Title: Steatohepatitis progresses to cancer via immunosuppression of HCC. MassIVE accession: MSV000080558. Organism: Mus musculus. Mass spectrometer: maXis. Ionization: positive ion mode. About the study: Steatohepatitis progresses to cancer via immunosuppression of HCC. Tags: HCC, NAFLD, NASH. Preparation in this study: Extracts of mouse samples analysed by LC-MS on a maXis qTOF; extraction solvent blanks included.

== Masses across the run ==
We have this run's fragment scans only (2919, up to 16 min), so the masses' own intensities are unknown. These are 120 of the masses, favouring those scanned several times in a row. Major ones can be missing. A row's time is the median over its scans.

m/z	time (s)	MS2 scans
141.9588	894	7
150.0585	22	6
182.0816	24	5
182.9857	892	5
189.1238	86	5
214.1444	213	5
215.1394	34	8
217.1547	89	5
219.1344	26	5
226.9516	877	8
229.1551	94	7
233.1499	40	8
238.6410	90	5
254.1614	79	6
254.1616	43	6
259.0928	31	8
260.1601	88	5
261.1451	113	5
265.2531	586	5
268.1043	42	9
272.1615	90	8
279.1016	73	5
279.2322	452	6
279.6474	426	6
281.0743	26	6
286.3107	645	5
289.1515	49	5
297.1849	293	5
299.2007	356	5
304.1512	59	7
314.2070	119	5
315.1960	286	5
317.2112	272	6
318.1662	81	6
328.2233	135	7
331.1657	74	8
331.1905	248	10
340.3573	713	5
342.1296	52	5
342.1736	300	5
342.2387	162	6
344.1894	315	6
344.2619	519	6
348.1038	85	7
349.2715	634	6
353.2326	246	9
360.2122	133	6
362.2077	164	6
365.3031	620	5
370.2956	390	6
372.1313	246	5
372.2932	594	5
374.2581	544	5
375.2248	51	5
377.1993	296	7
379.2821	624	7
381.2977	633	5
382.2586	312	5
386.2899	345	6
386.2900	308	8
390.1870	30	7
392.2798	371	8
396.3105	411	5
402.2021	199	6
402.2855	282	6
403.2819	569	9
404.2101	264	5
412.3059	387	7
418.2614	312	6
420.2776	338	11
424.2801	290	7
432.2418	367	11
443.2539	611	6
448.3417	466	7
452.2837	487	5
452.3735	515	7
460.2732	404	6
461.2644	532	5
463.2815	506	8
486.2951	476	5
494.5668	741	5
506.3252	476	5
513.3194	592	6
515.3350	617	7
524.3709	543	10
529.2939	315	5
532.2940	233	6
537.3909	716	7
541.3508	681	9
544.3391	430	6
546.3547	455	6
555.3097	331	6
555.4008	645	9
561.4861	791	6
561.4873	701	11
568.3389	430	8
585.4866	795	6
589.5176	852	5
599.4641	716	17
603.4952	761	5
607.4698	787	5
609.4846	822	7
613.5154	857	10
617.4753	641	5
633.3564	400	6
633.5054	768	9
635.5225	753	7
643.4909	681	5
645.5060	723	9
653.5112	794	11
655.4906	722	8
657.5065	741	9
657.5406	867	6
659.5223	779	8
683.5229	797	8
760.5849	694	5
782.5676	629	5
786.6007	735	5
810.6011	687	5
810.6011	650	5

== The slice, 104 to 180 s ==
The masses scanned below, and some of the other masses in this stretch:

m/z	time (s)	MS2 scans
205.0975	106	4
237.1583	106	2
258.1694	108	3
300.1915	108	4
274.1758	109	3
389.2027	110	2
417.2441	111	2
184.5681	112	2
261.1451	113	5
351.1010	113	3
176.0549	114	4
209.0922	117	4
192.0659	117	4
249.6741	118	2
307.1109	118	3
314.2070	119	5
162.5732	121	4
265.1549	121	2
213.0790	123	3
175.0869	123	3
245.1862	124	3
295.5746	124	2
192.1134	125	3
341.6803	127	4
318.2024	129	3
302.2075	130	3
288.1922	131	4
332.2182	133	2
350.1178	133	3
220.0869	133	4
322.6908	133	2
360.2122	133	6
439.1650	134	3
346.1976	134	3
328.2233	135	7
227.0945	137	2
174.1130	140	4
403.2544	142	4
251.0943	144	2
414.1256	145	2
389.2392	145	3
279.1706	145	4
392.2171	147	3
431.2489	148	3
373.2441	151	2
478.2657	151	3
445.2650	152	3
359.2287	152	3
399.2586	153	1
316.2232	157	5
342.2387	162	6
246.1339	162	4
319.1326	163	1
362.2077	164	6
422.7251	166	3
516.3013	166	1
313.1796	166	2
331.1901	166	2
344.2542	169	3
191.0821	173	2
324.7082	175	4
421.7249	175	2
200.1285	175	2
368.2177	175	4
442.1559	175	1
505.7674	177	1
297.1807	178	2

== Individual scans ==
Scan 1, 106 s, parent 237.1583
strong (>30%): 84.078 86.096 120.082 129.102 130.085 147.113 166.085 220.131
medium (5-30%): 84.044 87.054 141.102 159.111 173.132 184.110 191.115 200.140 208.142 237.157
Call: The ion is C13H21N2O2+. This scan alone may not settle the call.

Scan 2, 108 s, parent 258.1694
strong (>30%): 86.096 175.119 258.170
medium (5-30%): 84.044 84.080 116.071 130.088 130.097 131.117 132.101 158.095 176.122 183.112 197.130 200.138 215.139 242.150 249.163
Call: Best ion formula, uncertain: C13H24NO4+. The call may need more than this one scan.
Fragment ions:
m/z 258.170 C13H24NO4+ (precursor)
m/z 132.101 C6H14NO2+ loss of C7H10O2
m/z 116.071 C5H10NO2+ loss of C8H14O2
m/z 86.096 C5H12N+ loss of C8H12O4
m/z 84.080 C5H10N+ loss of C8H14O4
m/z 84.044 C4H6NO+ loss of C9H18O3
Chance of each structure for C13H23NO4 [M+H]+:
4-oxo-4-(2,2,6,6-tetramethylpiperidin-4-yl)oxybutanoic acid, CC1(C)CC(OC(=O)CCC(=O)O)CC(C)(C)N1 (0.26)
something else (0.74)

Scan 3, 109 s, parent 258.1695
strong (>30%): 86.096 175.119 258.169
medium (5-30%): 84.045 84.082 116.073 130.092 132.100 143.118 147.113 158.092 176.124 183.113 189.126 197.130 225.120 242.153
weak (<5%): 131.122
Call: Best ion formula, uncertain: C13H24NO4+. The call may need more than this one scan.
Fragment ions:
m/z 258.169 C13H24NO4+ (precursor)
m/z 86.096 C5H12N+ loss of C8H12O4
m/z 84.045 C4H6NO+ loss of C9H18O3
Chance of each structure for C13H23NO4 [M+H]+:
4-oxo-4-(2,2,6,6-tetramethylpiperidin-4-yl)oxybutanoic acid, CC1(C)CC(OC(=O)CCC(=O)O)CC(C)(C)N1 (0.26)
something else (0.74)

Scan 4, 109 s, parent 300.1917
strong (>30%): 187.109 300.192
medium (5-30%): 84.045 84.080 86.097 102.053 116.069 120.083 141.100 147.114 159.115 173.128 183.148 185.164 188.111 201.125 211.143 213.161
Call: Likely formula C14H25N3O4 ([M+H]+, ion C14H26N3O4+). This scan alone may not settle the call.
Fragment ions:
m/z 300.192 C14H26N3O4+ (precursor)
m/z 211.143 C11H19N2O2+ loss of C3H7NO2
m/z 187.109 C8H15N2O3+ loss of C6H11NO
m/z 185.164 C10H21N2O+ loss of C4H5NO3
m/z 173.128 C8H17N2O2+ loss of C6H9NO2
m/z 86.097 C5H12N+
m/z 84.080 C5H10N+
m/z 84.045 C4H6NO+
Chance of each structure for C14H25N3O4 [M+H]+:
Ala-Pro-Ile, CCC(C)C(NC(=O)C1CCCN1C(=O)C(C)N)C(=O)O (0.09)
Ala-Pro-Leu, CC(C)CC(NC(=O)C1CCCN1C(=O)C(C)N)C(=O)O (0.04)
something else (0.87)

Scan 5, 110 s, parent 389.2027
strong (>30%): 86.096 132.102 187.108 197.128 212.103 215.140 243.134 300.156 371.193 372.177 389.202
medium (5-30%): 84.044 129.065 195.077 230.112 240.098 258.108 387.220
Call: Likely formula C16H28N4O7 ([M+H]+, ion C16H29N4O7+).
Fragment ions:
m/z 389.202 C16H29N4O7+ (precursor)
m/z 372.177 C16H26N3O7+ loss of NH3
m/z 371.193 C16H27N4O6+ loss of H2O
m/z 300.156 C13H22N3O5+ loss of C3H7NO2
m/z 258.108 C10H16N3O5+ loss of C6H13NO2
m/z 243.134 C11H19N2O4+ loss of C5H10N2O3
m/z 240.098 C10H14N3O4+ loss of C6H15NO3
m/z 230.112 C9H16N3O4+ loss of C7H13NO3
m/z 215.140 C10H19N2O3+ loss of C6H10N2O4
m/z 212.103 C9H14N3O3+ loss of C7H15NO4
m/z 197.128 C10H17N2O2+ loss of C6H12N2O5
m/z 195.077 C9H11N2O3+ loss of C7H18N2O4
m/z 187.108 C8H15N2O3+
m/z 132.102 C6H14NO2+
m/z 129.065 C5H9N2O2+
m/z 86.096 C5H12N+
m/z 84.044 C4H6NO+

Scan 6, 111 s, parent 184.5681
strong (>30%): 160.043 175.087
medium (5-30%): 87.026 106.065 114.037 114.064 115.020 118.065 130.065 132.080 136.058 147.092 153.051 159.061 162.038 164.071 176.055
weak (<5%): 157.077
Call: Formula: undetermined. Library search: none.

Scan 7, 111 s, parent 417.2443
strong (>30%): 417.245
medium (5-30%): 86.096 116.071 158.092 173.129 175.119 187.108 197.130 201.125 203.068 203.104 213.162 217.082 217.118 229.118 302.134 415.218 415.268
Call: Likely formula C17H32N6O6 ([M+H]+, ion C17H33N6O6+). Likely class: Polypeptides. This scan alone may not settle the call.
Fragment ions:
m/z 417.245 C17H33N6O6+ (precursor)
m/z 302.134 C12H20N3O6+ loss of C5H13N3
m/z 229.118 C10H17N2O4+ loss of C7H16N4O2
m/z 217.082 C8H13N2O5+
m/z 203.068 C8H7N6O+
m/z 201.125 C12H15N3+•
m/z 197.130 C10H17N2O2+
m/z 187.108 C8H15N2O3+
m/z 175.119 C6H15N4O2+
m/z 173.129 C8H17N2O2+
m/z 158.092 C6H12N3O2+
m/z 116.071 C5H10NO2+
m/z 86.096 C5H12N+

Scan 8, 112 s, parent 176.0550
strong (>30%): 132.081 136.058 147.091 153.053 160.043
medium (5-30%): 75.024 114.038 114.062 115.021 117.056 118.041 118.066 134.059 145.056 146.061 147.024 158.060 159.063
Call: Small ions: 118.066 C8H8N+. Formula: undetermined. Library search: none.

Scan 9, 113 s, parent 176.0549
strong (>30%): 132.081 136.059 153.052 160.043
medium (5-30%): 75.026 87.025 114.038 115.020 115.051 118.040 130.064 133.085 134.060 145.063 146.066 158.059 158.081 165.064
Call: Formula: undetermined. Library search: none.

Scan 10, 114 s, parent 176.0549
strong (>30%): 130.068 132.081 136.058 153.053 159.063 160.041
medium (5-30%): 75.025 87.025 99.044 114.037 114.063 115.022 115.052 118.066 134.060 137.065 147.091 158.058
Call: Small ions: 118.066 C8H8N+. Formula: undetermined. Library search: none.

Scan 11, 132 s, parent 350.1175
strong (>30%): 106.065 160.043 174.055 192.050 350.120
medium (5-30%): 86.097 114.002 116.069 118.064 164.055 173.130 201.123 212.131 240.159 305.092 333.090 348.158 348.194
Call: [M+H]+ of C16H19N3O4S; probably Ampicillin, CC1(C)SC2C(NC(=O)C(N)c3ccccc3)C(=O)N2C1C(=O)O or a near isomer.
Fragment ions:
m/z 350.120 C16H20N3O4S+ (precursor)
m/z 333.090 C16H17N2O4S+ loss of NH3
m/z 212.131 C14H16N2+•
m/z 174.055 C10H8NO2+ loss of C6H12N2O2S
m/z 160.043 C6H10NO2S+ loss of C10H10N2O2
m/z 118.064 C8H8N+
m/z 114.002 C4H4NOS+
m/z 106.065 C7H8N+
m/z 86.097 C5H12N+
Chance of each structure for C16H19N3O4S [M+H]+:
Ampicillin, CC1(C)SC2C(NC(=O)C(N)c3ccccc3)C(=O)N2C1C(=O)O (0.25)
something else (0.75)

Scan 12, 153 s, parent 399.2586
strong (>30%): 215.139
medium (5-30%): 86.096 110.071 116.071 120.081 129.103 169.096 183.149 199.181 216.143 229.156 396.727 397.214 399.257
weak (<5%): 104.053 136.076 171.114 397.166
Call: Likely formula C19H34N4O5 ([M+H]+, ion C19H35N4O5+). This scan alone may not settle the call.
Fragment ions:
m/z 399.257 C19H35N4O5+ (precursor)
m/z 229.156 C11H21N2O3+ loss of C8H14N2O2
m/z 215.139 C10H19N2O3+ loss of C9H16N2O2
m/z 199.181 C11H23N2O+
m/z 183.149 C10H19N2O+
m/z 171.114 C8H15N2O2+
m/z 136.076 C8H10NO+
m/z 120.081 C8H10N+
m/z 116.071 C5H10NO2+
m/z 110.071 C5H8N3+
m/z 86.096 C5H12N+

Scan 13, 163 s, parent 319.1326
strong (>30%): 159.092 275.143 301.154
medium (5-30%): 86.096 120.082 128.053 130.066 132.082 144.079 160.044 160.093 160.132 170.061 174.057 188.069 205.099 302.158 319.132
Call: Likely formula C13H22N2O5S ([M+H]+, ion C13H23N2O5S+). Likely class: Carboxylic acids and derivatives. This scan alone may not settle the call.
Fragment ions:
m/z 319.132 C13H23N2O5S+ (precursor)
m/z 275.143 C12H23N2O3S+ loss of CO2
m/z 188.069 C11H10NO2+
m/z 174.057 C7H12NO2S+ loss of C6H11NO3
m/z 170.061 C11H8NO+
m/z 159.092 C10H11N2+
m/z 130.066 C9H8N+
m/z 128.053 C6H10NS+ loss of C7H13NO5
m/z 120.082 C8H10N+ loss of C5H13NO5S
m/z 86.096 C5H12N+

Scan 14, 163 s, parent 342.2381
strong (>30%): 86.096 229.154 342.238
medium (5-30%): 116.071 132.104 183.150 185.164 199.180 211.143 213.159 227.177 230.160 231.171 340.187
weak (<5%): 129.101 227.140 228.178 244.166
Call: Tentatively Ile-Leu-Pro, CCC(C)C(N)C(=O)NC(CC(C)C)C(=O)N1CCCC1C(=O)O or a related isomer (C17H31N3O4, [M+H]+).
Fragment ions:
m/z 342.238 C17H32N3O4+ (precursor)
m/z 244.166 C11H22N3O3+ loss of C6H10O
m/z 231.171 C11H23N2O3+ loss of C6H9NO
m/z 229.154 C11H21N2O3+ loss of C6H11NO
m/z 227.140 C11H19N2O3+ loss of C6H13NO
m/z 213.159 C11H21N2O2+ loss of C6H11NO2
m/z 211.143 C11H19N2O2+ loss of C6H13NO2
m/z 199.180 C11H23N2O+ loss of C6H9NO3
m/z 185.164 C10H21N2O+ loss of C7H11NO3
m/z 183.150 C10H19N2O+ loss of C7H13NO3
m/z 116.071 C5H10NO2+
m/z 86.096 C5H12N+

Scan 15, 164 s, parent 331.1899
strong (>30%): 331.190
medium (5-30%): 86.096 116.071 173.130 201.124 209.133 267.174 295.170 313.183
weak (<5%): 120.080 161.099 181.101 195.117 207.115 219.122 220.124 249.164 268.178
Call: Mass differences fit 2 H2O to 295.170, CH2O2 + H2O to 267.174. Small ions: 120.080 C8H10N+, 116.071 C5H10NO2+, 86.096 C5H12N+. Possible markers: 120.080 (phenylalanine immonium), 86.096 (leucine or isoleucine immonium). Formula: undetermined. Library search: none.

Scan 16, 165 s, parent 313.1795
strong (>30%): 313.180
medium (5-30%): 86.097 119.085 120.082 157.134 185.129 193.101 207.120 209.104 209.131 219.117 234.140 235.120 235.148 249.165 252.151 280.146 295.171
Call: Mass differences fit CH2O2 + H2O to 249.165. Small ions: 120.082 C8H10N+, 86.097 C5H12N+. Possible markers: 120.082 (phenylalanine immonium), 86.097 (leucine or isoleucine immonium). Formula: undetermined. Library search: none.

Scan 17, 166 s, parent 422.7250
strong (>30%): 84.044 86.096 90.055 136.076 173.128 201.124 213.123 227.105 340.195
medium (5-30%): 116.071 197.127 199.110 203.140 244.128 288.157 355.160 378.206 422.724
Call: Small ions: 116.071 C5H10NO2+, 90.055 C3H8NO2+, 86.096 C5H12N+, 84.044 C4H6NO+. Possible markers: 86.096 (leucine or isoleucine immonium), 84.044 (glutamate or glutamine fragment). Formula: undetermined. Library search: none.

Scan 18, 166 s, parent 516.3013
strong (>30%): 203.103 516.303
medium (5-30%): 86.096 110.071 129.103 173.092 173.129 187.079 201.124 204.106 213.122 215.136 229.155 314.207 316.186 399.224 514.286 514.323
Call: Likely formula C23H41N5O8 ([M+H]+, ion C23H42N5O8+). Likely class: Polypeptides.
Fragment ions:
m/z 516.303 C23H42N5O8+ (precursor)
m/z 399.224 C18H31N4O6+ loss of C5H11NO2
m/z 316.186 C14H26N3O5+
m/z 314.207 C15H28N3O4+
m/z 229.155 C11H21N2O3+
m/z 213.122 C10H17N2O3+
m/z 203.103 C8H15N2O4+
m/z 201.124 C9H17N2O3+
m/z 173.129 C8H17N2O2+
m/z 173.092 C7H13N2O3+
m/z 129.103 C6H13N2O+
m/z 110.071 C5H8N3+
m/z 86.096 C5H12N+

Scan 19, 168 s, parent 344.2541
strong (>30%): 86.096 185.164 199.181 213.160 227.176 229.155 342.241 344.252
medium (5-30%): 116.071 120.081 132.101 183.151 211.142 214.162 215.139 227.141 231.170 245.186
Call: Tentatively Leu-Ile-Val, CCC(C)C(NC(=O)C(N)CC(C)C)C(=O)NC(C(=O)O)C(C)C or a related isomer (C17H33N3O4, [M+H]+).
Fragment ions:
m/z 344.252 C17H34N3O4+ (precursor)
m/z 245.186 C12H25N2O3+ loss of C5H9NO
m/z 231.170 C11H23N2O3+ loss of C6H11NO
m/z 229.155 C11H21N2O3+ loss of C6H13NO
m/z 227.176 C12H23N2O2+ loss of C5H11NO2
m/z 227.141 C11H19N2O3+ loss of C6H15NO
m/z 215.139 C10H19N2O3+ loss of C7H15NO
m/z 213.160 C11H21N2O2+ loss of C6H13NO2
m/z 199.181 C11H23N2O+ loss of C6H11NO3
m/z 185.164 C10H21N2O+ loss of C7H13NO3
m/z 132.101 C6H14NO2+
m/z 120.081 C8H10N+
m/z 116.071 C5H10NO2+
m/z 86.096 C5H12N+

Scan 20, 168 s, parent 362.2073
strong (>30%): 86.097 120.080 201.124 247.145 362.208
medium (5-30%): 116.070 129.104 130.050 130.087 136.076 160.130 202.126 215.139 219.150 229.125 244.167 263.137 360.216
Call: Likely formula C19H27N3O4 ([M+H]+, ion C19H28N3O4+). Likely class: Carboxylic acids and derivatives.
Fragment ions:
m/z 362.208 C19H28N3O4+ (precursor)
m/z 247.145 C14H19N2O2+ loss of C5H9NO2
m/z 219.150 C13H19N2O+ loss of C6H9NO3
m/z 215.139 C10H19N2O3+ loss of C9H9NO
m/z 201.124 C9H17N2O3+ loss of C10H11NO
m/z 136.076 C8H10NO+
m/z 130.087 C6H12NO2+
m/z 130.050 C5H8NO3+
m/z 120.080 C8H10N+
m/z 116.070 C5H10NO2+
m/z 86.097 C5H12N+

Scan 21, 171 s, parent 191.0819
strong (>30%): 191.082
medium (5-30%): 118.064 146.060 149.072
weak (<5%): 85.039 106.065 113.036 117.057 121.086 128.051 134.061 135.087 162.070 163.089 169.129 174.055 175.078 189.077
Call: Best ion formula, uncertain: C10H11N2O2+.
Fragment ions:
m/z 174.055 C10H8NO2+ loss of NH3
m/z 149.072 C8H9N2O+ loss of C2H2O
m/z 146.060 C9H8NO+ loss of CH3NO
m/z 118.064 C8H8N+ loss of C2H3NO2
m/z 106.065 C7H8N+ loss of C3H3NO2
m/z 85.039 C3H5N2O+ loss of C7H6O

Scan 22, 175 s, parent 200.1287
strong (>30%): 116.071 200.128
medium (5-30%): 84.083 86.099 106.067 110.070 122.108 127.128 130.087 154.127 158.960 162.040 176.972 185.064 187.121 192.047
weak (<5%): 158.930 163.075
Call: Likely formula C10H17NO3 ([M+H]+, ion C10H18NO3+).
Fragment ions:
m/z 200.128 C10H18NO3+ (precursor)
m/z 130.087 C6H12NO2+ loss of C4H6O
m/z 116.071 C5H10NO2+ loss of C5H8O

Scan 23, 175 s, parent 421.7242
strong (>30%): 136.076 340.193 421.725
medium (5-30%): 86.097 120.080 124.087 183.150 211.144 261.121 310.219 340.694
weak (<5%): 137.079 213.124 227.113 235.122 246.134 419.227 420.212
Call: Small ions: 136.076 C8H10NO+, 120.080 C8H10N+, 86.097 C5H12N+. Possible markers: 136.076 (tyrosine immonium), 120.080 (phenylalanine immonium), 86.097 (leucine or isoleucine immonium). Formula: undetermined. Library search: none.

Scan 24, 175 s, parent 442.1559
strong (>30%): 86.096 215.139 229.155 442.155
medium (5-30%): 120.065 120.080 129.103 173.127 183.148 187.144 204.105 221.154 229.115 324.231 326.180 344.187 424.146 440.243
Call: Mass differences fit H2O to 424.146. Small ions: 129.103 C6H13N2O+, 120.080 C8H10N+, 120.065 C4H10NO3+, 86.096 C5H12N+. Possible markers: 120.080 (phenylalanine immonium), 86.096 (leucine or isoleucine immonium). Ranked ion formulas (unconfirmed): C17H24N5O9+, score 0.09. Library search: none.

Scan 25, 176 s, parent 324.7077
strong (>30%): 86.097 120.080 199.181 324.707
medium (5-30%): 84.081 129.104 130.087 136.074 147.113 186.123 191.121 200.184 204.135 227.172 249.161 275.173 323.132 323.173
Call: Small ions: 120.080 C8H10N+, 86.097 C5H12N+, 84.081 C5H10N+. Possible markers: 120.080 (phenylalanine immonium), 86.097 (leucine or isoleucine immonium), 84.081 (lysine or pipecolate immonium). Formula: undetermined. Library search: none.

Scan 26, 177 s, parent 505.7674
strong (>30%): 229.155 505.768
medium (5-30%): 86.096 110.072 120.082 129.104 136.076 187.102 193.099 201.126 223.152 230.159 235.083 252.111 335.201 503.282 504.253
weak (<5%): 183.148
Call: Small ions: 120.082 C8H10N+, 86.096 C5H12N+. Possible markers: 120.082 (phenylalanine immonium), 86.096 (leucine or isoleucine immonium). Formula: undetermined. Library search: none.

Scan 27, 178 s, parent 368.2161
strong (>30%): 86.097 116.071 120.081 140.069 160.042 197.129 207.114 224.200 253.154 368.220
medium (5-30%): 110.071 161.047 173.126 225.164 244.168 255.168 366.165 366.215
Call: Likely formula C18H29N3O5 ([M+H]+, ion C18H30N3O5+). This scan alone may not settle the call.
Fragment ions:
m/z 368.220 C18H30N3O5+ (precursor)
m/z 253.154 C13H21N2O3+ loss of C5H9NO2
m/z 225.164 C17H21+
m/z 224.200 C14H26NO+ loss of C4H4N2O4
m/z 207.114 C11H15N2O2+ loss of C7H15NO3
m/z 197.129 C10H17N2O2+ loss of C8H13NO3
m/z 120.081 C8H10N+
m/z 116.071 C5H10NO2+
m/z 110.071 C5H8N3+
m/z 86.097 C5H12N+
Chance of each structure for C18H29N3O5 [M+H]+:
CCC(C)C(NC(=O)C1CCCN1C(C)=O)C(=O)N1CCCC1C(=O)O (in silico) (0.06)
CC(=O)N1CCCC1C(=O)NC(CC(C)C)C(=O)N1CCCC1C(=O)O (in silico) (0.04)
something else (0.90)

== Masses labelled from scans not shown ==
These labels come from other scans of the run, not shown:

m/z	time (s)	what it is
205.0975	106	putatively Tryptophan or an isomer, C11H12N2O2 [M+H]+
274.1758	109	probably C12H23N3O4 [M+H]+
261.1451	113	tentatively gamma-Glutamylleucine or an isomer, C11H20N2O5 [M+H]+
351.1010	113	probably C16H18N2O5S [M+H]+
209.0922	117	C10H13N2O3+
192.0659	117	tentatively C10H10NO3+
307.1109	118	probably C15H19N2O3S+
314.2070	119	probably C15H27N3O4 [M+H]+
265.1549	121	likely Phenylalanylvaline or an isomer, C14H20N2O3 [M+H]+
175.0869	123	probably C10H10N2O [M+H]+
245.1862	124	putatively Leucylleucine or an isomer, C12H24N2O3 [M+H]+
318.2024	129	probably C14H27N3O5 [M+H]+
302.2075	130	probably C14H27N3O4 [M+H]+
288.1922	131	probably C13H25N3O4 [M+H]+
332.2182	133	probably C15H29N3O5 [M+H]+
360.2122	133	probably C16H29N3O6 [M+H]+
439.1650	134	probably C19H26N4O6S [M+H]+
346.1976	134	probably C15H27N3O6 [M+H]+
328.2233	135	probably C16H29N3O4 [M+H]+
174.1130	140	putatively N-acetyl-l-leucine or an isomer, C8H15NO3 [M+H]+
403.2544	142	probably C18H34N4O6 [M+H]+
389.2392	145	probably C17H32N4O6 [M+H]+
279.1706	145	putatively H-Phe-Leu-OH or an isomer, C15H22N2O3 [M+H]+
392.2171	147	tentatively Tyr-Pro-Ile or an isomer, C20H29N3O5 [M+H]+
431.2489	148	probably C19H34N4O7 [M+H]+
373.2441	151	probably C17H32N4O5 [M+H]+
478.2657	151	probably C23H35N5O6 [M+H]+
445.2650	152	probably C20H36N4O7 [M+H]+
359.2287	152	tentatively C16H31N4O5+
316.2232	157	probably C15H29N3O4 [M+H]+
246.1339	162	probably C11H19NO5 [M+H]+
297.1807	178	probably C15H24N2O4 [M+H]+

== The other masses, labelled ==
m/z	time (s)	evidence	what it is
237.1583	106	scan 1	probably C13H21N2O2+
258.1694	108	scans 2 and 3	tentatively C13H24NO4+
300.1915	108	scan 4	probably C14H25N3O4 [M+H]+
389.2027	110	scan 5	probably C16H28N4O7 [M+H]+
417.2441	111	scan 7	probably C17H32N6O6 [M+H]+
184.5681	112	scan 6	no label
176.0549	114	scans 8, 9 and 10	no label
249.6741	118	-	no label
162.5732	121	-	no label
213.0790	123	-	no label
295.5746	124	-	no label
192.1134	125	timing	probably [M+NH4]+ of the molecule that gives 175.0869 (C10H10N2O)
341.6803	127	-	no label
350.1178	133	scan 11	likely Ampicillin or an isomer, C16H19N3O4S [M+H]+
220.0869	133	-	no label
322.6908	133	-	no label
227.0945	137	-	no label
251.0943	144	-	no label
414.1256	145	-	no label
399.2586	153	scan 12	probably C19H34N4O5 [M+H]+
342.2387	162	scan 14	tentatively Ile-Leu-Pro or an isomer, C17H31N3O4 [M+H]+
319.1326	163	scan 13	probably C13H22N2O5S [M+H]+
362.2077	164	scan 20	probably C19H27N3O4 [M+H]+
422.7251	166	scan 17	no label
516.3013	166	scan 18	probably C23H41N5O8 [M+H]+
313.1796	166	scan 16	no label
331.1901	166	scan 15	no label
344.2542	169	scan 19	tentatively Leu-Ile-Val or an isomer, C17H33N3O4 [M+H]+
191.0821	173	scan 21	tentatively C10H11N2O2+
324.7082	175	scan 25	no label
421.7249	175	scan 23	no label
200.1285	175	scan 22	probably C10H17NO3 [M+H]+
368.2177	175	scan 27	probably C18H29N3O5 [M+H]+
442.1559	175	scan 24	no label
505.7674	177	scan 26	no label

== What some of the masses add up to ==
- At 123 s, 2 masses probably come from one molecule, C10H10N2O: 175.0869 [M+H]+ and 192.1134 [M+NH4]+.